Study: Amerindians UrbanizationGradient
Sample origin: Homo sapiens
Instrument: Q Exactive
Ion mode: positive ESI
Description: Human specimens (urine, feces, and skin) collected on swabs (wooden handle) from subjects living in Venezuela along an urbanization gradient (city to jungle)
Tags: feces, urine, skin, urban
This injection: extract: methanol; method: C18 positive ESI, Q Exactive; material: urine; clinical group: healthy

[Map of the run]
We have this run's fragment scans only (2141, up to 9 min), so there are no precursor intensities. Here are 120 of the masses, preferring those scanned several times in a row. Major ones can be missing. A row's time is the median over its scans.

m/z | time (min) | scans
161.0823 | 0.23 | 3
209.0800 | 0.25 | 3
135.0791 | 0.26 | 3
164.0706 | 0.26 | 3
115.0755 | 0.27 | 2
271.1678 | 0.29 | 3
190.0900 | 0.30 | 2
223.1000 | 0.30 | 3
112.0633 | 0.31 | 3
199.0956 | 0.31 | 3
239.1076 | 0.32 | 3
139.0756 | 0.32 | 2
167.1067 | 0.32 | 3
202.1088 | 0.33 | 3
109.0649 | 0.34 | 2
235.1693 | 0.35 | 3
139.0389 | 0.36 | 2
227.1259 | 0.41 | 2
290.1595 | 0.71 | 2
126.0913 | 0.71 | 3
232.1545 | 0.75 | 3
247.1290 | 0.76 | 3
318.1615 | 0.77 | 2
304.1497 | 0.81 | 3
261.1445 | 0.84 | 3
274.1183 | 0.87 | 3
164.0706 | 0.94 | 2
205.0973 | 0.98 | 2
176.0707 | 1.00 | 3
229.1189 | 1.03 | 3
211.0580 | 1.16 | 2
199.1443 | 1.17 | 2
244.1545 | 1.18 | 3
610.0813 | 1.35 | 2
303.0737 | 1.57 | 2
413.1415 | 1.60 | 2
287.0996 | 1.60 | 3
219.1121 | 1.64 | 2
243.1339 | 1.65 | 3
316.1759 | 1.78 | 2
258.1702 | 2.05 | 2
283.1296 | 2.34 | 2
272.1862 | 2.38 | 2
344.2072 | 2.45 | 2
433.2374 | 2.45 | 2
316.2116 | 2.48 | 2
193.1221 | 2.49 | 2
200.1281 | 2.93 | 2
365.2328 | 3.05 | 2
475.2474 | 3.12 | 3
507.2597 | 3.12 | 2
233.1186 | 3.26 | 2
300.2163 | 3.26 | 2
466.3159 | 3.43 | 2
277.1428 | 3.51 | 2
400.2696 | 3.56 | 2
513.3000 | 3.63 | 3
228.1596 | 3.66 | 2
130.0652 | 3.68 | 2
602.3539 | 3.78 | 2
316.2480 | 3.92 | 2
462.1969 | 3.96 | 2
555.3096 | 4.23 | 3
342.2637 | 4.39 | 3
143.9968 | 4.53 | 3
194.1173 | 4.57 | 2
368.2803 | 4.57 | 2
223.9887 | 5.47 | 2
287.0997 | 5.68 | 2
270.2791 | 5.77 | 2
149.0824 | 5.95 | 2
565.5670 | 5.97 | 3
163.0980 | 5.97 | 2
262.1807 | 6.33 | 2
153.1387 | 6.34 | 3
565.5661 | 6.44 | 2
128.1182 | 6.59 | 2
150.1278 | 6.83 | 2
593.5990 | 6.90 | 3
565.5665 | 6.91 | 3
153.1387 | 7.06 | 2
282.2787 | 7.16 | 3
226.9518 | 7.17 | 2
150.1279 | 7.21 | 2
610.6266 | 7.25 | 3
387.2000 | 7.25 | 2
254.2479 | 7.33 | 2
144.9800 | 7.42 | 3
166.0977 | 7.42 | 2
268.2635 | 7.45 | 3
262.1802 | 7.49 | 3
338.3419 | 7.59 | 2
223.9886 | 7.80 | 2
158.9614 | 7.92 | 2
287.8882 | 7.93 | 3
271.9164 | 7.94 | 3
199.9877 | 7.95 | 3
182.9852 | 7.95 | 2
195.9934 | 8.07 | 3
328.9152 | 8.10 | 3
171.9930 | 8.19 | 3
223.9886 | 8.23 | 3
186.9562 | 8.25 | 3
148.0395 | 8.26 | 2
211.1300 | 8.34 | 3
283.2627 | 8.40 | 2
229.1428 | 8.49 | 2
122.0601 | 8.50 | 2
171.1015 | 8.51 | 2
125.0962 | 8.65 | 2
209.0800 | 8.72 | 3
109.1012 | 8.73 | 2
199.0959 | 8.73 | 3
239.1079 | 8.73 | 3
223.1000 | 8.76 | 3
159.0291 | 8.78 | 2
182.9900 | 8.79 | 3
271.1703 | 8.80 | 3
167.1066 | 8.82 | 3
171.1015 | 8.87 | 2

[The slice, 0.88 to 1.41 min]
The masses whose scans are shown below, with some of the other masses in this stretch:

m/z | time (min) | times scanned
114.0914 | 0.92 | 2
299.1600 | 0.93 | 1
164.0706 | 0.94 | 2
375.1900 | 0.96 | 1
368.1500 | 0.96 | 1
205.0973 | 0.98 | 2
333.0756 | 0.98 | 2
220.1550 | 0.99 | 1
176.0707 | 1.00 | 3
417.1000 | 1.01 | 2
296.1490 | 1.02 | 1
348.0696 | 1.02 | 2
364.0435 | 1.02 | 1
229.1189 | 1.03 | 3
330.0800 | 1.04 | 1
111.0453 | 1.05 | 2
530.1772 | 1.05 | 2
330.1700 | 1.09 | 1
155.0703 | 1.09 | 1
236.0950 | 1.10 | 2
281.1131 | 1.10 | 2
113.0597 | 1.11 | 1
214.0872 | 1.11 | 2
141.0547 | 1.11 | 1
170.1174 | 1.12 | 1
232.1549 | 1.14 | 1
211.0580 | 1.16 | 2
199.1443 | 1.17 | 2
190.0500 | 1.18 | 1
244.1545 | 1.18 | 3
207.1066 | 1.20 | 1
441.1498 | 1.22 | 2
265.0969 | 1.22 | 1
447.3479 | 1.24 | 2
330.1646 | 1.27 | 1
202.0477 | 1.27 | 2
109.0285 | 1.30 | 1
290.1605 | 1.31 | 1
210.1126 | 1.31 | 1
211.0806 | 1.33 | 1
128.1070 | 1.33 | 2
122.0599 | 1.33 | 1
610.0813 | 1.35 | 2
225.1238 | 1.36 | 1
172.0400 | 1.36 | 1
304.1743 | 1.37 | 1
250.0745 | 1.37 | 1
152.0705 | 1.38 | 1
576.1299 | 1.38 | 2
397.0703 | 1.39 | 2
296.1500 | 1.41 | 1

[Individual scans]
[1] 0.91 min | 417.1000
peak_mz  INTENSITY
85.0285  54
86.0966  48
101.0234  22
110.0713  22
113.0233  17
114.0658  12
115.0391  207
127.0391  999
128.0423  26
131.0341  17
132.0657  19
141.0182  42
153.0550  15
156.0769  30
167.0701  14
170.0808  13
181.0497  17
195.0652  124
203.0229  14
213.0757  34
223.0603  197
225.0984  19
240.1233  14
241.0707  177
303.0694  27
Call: Ion formula probably C17H21O12+. A better scan would help confirm this.

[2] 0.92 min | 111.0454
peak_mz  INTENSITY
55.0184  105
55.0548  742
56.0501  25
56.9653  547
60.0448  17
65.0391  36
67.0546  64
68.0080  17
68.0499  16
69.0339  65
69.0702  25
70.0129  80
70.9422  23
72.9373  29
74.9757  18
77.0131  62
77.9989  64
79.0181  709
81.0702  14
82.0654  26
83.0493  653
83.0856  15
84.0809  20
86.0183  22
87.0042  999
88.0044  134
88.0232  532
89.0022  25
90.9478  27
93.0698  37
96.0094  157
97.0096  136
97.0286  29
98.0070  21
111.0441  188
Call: Losses from the precursor: CH4O to 79.0181. Ion formula C6H7O2+; adduct and structure open.

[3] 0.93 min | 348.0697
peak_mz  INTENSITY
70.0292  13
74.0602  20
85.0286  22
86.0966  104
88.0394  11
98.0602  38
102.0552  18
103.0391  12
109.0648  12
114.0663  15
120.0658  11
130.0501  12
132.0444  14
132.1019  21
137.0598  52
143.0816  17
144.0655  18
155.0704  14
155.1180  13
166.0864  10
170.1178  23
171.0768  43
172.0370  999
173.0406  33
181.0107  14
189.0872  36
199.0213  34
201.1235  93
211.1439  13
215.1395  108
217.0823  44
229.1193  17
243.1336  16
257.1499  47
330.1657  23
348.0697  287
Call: Losses from the precursor: C6H8O6 to 172.0370. Likely formula C14H15NO8 ([M+Na]+, ion C14H15NNaO8+). Likely class: Organooxygen compounds.
Ranked candidates for C14H15NO8 [M+Na]+: Dihyroxy-1H-indole glucuronide I, O=C(O)C1OC(Oc2cc3[nH]ccc3cc2O)C(O)C(O)C1O 8%; O=C1Nc2ccccc2C1OC1OC(C(=O)O)C(O)C(O)C1O (in silico) 5%; not listed 87%

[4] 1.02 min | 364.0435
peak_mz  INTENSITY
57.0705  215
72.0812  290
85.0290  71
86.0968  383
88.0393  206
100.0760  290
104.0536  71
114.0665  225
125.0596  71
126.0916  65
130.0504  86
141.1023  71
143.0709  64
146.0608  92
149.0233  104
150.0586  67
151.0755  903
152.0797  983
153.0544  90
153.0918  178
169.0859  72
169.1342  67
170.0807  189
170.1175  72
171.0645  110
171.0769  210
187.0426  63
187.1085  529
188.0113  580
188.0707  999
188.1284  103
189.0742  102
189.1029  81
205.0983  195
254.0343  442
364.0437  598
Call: Comes out with scan 3, and together they fit one molecule, C14H15NO8, as [M+Na]+ there and [M+K]+ here. From this scan alone: Losses from the precursor: C6H8O6 to 188.0113. Fragments with one fitting formula: 100.0760 C5H10NO+, 88.0393 C3H6NO2+, 86.0968 C5H12N+, 72.0812 C4H10N+, 57.0705 C4H9+. Often a marker: 86.0968 (leucine or isoleucine immonium); isomers are possible.

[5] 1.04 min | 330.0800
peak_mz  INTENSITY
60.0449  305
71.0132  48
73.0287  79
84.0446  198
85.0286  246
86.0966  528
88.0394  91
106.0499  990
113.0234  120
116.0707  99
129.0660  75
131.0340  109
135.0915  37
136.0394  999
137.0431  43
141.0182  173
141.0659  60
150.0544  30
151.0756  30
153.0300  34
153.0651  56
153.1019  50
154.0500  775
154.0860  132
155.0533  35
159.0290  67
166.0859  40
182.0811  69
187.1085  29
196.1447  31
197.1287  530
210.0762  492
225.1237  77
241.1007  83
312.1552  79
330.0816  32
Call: Ion formula probably C13H16NO9+.

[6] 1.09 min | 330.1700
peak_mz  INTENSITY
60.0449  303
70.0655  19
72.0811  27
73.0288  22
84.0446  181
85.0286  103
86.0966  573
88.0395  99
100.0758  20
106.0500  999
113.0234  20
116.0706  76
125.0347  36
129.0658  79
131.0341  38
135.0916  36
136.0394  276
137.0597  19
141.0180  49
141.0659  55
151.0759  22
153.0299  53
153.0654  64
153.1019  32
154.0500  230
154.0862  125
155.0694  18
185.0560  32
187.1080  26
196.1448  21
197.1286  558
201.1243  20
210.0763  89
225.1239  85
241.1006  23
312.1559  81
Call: Ion formula probably C19H24NO4+. This ion alone may not settle the call.

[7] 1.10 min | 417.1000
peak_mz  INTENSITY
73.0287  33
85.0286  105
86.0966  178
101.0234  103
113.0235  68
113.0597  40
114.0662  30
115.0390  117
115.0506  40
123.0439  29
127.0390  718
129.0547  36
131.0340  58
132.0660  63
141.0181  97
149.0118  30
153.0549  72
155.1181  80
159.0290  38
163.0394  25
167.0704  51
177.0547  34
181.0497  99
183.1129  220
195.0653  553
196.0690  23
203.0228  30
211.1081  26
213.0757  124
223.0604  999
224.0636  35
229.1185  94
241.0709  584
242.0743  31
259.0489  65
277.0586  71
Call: Fragments with one fitting formula: 155.1181 C8H15N2O+, 115.0390 C5H7O3+, 101.0234 C4H5O3+, 86.0966 C5H12N+, 85.0286 C4H5O2+. Often a marker: 86.0966 (leucine or isoleucine immonium); isomers are possible.

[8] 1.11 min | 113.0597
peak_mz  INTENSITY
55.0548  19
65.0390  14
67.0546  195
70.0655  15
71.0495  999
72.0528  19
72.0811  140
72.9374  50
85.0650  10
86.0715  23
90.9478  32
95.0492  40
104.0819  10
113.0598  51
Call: Losses from the precursor: C2H2O to 71.0495, CH2O2 to 67.0546. Likely formula C6H8O2 ([M+H]+, ion C6H9O2+).

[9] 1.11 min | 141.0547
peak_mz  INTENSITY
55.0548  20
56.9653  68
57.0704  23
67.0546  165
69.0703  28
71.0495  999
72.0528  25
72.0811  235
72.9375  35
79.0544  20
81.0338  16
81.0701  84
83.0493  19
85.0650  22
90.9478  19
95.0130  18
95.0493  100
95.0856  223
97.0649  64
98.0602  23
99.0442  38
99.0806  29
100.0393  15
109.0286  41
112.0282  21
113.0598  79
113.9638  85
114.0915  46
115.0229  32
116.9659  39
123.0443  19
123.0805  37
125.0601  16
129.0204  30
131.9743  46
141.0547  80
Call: Losses from the precursor: C2H2O3 to 67.0546. Likely formula C7H8O3 ([M+H]+, ion C7H9O3+).

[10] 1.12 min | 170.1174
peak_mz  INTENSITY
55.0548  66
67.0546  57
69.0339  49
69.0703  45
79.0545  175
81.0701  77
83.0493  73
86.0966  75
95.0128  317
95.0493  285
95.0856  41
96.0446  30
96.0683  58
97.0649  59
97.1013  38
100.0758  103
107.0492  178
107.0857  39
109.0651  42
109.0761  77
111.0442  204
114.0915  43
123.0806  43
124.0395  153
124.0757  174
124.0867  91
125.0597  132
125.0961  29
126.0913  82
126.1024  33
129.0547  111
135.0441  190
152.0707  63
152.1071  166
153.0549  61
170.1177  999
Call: Losses from the precursor: H2O to 152.1071, C2H6O to 124.0757, C3H9N to 111.0442, C3H9NO2 to 79.0545. Ion formula C9H16NO2+; adduct and structure open.

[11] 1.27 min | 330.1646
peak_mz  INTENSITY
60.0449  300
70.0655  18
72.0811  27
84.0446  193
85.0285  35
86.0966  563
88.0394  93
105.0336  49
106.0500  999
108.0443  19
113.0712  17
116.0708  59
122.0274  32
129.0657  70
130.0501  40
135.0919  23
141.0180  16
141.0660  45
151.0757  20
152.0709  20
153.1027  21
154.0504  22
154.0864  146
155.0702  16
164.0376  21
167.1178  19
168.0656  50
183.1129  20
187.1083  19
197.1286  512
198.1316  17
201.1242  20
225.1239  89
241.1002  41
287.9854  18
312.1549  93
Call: Ion formula C14H24N3O6+; adduct and structure open. Likely class: Carboxylic acids and derivatives.
Ranked candidates: Glu-Leu-Ser, CC(C)CC(NC(=O)C(N)CCC(=O)O)C(=O)NC(CO)C(=O)O as [M+H-H2O]+ 12%; CC(C)CC(NC(=O)C1CCC(=O)N1)C(=O)NC(CO)C(=O)O as [M+H]+ (in silico) 7%; Glu-Ile-Ser, CCC(C)C(NC(=O)C(N)CCC(=O)O)C(=O)NC(CO)C(=O)O as [M+H-H2O]+ 4%; not listed 77%

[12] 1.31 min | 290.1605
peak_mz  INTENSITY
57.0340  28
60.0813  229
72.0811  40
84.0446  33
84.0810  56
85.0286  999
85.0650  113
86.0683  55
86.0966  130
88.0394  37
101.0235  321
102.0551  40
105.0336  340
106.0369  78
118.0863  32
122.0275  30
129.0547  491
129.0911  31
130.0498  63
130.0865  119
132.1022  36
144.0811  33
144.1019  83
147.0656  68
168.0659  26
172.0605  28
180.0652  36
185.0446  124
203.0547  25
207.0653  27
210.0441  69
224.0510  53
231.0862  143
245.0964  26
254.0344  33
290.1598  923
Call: [M+H]+ of CAR 6:1;O2, C13H23NO6 (rule-based lipid annotation).

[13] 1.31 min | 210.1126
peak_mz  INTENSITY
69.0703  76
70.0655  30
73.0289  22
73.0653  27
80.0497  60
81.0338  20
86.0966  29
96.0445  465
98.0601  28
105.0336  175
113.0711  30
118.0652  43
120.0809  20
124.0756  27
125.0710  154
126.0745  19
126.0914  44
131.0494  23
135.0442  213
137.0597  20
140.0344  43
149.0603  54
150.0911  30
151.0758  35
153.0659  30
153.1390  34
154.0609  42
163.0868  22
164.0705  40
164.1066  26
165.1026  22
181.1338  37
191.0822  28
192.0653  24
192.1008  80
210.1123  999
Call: Ion formula C11H16NO3+; adduct and structure open.

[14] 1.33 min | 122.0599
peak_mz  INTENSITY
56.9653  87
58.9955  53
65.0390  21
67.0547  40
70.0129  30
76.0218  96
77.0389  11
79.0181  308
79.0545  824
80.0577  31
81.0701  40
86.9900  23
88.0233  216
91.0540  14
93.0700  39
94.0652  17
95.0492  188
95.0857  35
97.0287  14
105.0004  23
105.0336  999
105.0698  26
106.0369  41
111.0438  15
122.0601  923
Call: Ion formula C7H8NO+; adduct and structure open. Likely class: Benzene and substituted derivatives.

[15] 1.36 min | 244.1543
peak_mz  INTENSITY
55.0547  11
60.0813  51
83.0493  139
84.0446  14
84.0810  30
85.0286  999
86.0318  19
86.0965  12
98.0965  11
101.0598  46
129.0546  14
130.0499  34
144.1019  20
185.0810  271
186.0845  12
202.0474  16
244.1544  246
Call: Ion formula C12H22NO4+; adduct and structure open. Likely class: Fatty Acyls.

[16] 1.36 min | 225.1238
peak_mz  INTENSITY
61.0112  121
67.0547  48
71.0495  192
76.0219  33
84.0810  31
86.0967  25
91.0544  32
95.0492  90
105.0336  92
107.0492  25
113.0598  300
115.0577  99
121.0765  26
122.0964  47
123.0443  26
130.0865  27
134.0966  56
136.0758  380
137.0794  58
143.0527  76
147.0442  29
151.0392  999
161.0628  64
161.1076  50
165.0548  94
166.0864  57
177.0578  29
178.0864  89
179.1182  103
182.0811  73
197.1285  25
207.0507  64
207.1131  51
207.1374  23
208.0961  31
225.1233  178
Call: Likely formula C11H16N2O3 ([M+H]+, ion C11H17N2O3+).

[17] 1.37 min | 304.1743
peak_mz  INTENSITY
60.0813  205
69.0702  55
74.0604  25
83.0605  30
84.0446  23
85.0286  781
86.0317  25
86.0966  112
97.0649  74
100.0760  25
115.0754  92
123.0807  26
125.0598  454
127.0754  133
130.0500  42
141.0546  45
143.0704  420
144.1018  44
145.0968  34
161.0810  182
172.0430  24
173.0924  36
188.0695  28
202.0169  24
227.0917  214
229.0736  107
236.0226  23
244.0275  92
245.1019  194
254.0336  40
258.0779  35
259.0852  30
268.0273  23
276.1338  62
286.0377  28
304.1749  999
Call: [M+H]+ of CAR 7:1;O2, C14H25NO6 (rule-based lipid annotation).

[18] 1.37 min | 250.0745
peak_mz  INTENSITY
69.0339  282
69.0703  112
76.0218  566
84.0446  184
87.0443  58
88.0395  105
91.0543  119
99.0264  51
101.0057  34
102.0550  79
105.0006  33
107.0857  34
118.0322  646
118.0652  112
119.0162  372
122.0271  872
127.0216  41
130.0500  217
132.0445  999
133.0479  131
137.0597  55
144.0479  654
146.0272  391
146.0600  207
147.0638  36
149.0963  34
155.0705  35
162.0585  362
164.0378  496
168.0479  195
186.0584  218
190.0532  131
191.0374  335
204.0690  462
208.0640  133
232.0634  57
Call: Likely formula C9H15NO5S ([M+H]+, ion C9H16NO5S+). Likely class: Carboxylic acids and derivatives.
Ranked candidates for C9H15NO5S [M+H]+: 3-[(2R)-2-acetamido-2-carboxyethyl]sulfanylbutanoic acid, CC(=O)NC(CSC(C)CC(=O)O)C(=O)O 35%; CC(=O)NC(CSCC(C)C(=O)O)C(=O)O 11%; not listed 54%

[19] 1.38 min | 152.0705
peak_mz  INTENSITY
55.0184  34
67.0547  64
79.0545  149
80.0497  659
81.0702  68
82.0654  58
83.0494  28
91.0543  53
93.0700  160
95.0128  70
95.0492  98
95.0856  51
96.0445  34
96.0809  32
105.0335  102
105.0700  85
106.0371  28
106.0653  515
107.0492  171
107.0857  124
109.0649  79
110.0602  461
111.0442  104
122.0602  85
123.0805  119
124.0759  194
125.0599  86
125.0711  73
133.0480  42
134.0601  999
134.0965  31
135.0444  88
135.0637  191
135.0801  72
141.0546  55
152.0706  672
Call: Ion formula C8H10NO2+; adduct and structure open.

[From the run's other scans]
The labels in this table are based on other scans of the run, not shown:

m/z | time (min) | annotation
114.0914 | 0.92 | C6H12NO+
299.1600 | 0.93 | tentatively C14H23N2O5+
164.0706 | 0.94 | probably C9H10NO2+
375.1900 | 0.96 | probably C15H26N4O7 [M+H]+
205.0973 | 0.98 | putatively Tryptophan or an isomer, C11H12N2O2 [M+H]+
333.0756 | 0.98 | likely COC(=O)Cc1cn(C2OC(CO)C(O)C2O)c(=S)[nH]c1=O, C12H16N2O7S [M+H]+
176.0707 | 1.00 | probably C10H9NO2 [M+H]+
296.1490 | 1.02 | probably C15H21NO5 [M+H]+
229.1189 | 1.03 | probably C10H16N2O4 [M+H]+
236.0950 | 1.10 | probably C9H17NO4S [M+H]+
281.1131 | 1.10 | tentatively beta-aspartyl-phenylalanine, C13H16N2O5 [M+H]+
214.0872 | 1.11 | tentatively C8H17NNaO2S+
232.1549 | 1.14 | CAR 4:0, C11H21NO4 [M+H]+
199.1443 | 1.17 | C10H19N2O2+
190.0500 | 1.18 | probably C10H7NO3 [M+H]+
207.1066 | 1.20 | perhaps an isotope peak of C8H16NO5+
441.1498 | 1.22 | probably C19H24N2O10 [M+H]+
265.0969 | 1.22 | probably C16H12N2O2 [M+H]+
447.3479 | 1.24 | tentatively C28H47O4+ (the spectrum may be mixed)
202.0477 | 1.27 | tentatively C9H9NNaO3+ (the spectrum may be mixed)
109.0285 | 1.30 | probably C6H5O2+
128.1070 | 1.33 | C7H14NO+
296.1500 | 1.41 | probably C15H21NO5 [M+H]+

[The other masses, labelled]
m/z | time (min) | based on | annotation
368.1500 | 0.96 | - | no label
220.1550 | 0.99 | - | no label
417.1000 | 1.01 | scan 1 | tentatively C17H21O12+
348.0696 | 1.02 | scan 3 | probably C14H15NO8 [M+Na]+
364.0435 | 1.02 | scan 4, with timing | probably [M+K]+ of the molecule that gives 348.0696 (C14H15NO8)
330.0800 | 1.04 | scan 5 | tentatively C13H16NO9+
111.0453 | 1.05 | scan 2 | probably C6H7O2+
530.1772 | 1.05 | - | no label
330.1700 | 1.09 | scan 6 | tentatively C19H24NO4+
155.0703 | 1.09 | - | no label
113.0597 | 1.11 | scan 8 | probably C6H8O2 [M+H]+
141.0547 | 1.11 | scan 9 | probably C7H8O3 [M+H]+
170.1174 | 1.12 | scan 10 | C9H16NO2+
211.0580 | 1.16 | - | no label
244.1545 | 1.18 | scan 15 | C12H22NO4+
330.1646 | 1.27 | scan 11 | C14H24N3O6+
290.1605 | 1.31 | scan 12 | CAR 6:1;O2, C13H23NO6 [M+H]+
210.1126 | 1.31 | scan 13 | C11H16NO3+
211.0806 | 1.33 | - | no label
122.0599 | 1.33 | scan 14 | C7H8NO+
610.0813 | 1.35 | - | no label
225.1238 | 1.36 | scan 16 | probably C11H16N2O3 [M+H]+
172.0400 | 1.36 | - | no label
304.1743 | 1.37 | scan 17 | CAR 7:1;O2, C14H25NO6 [M+H]+
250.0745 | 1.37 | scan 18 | probably C9H15NO5S [M+H]+
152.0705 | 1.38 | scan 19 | C8H10NO2+
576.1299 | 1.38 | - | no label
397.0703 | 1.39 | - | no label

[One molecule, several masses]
- At 1.02 min, 2 masses probably come from one molecule, C14H15NO8: 348.0696 [M+Na]+ and 364.0435 [M+K]+.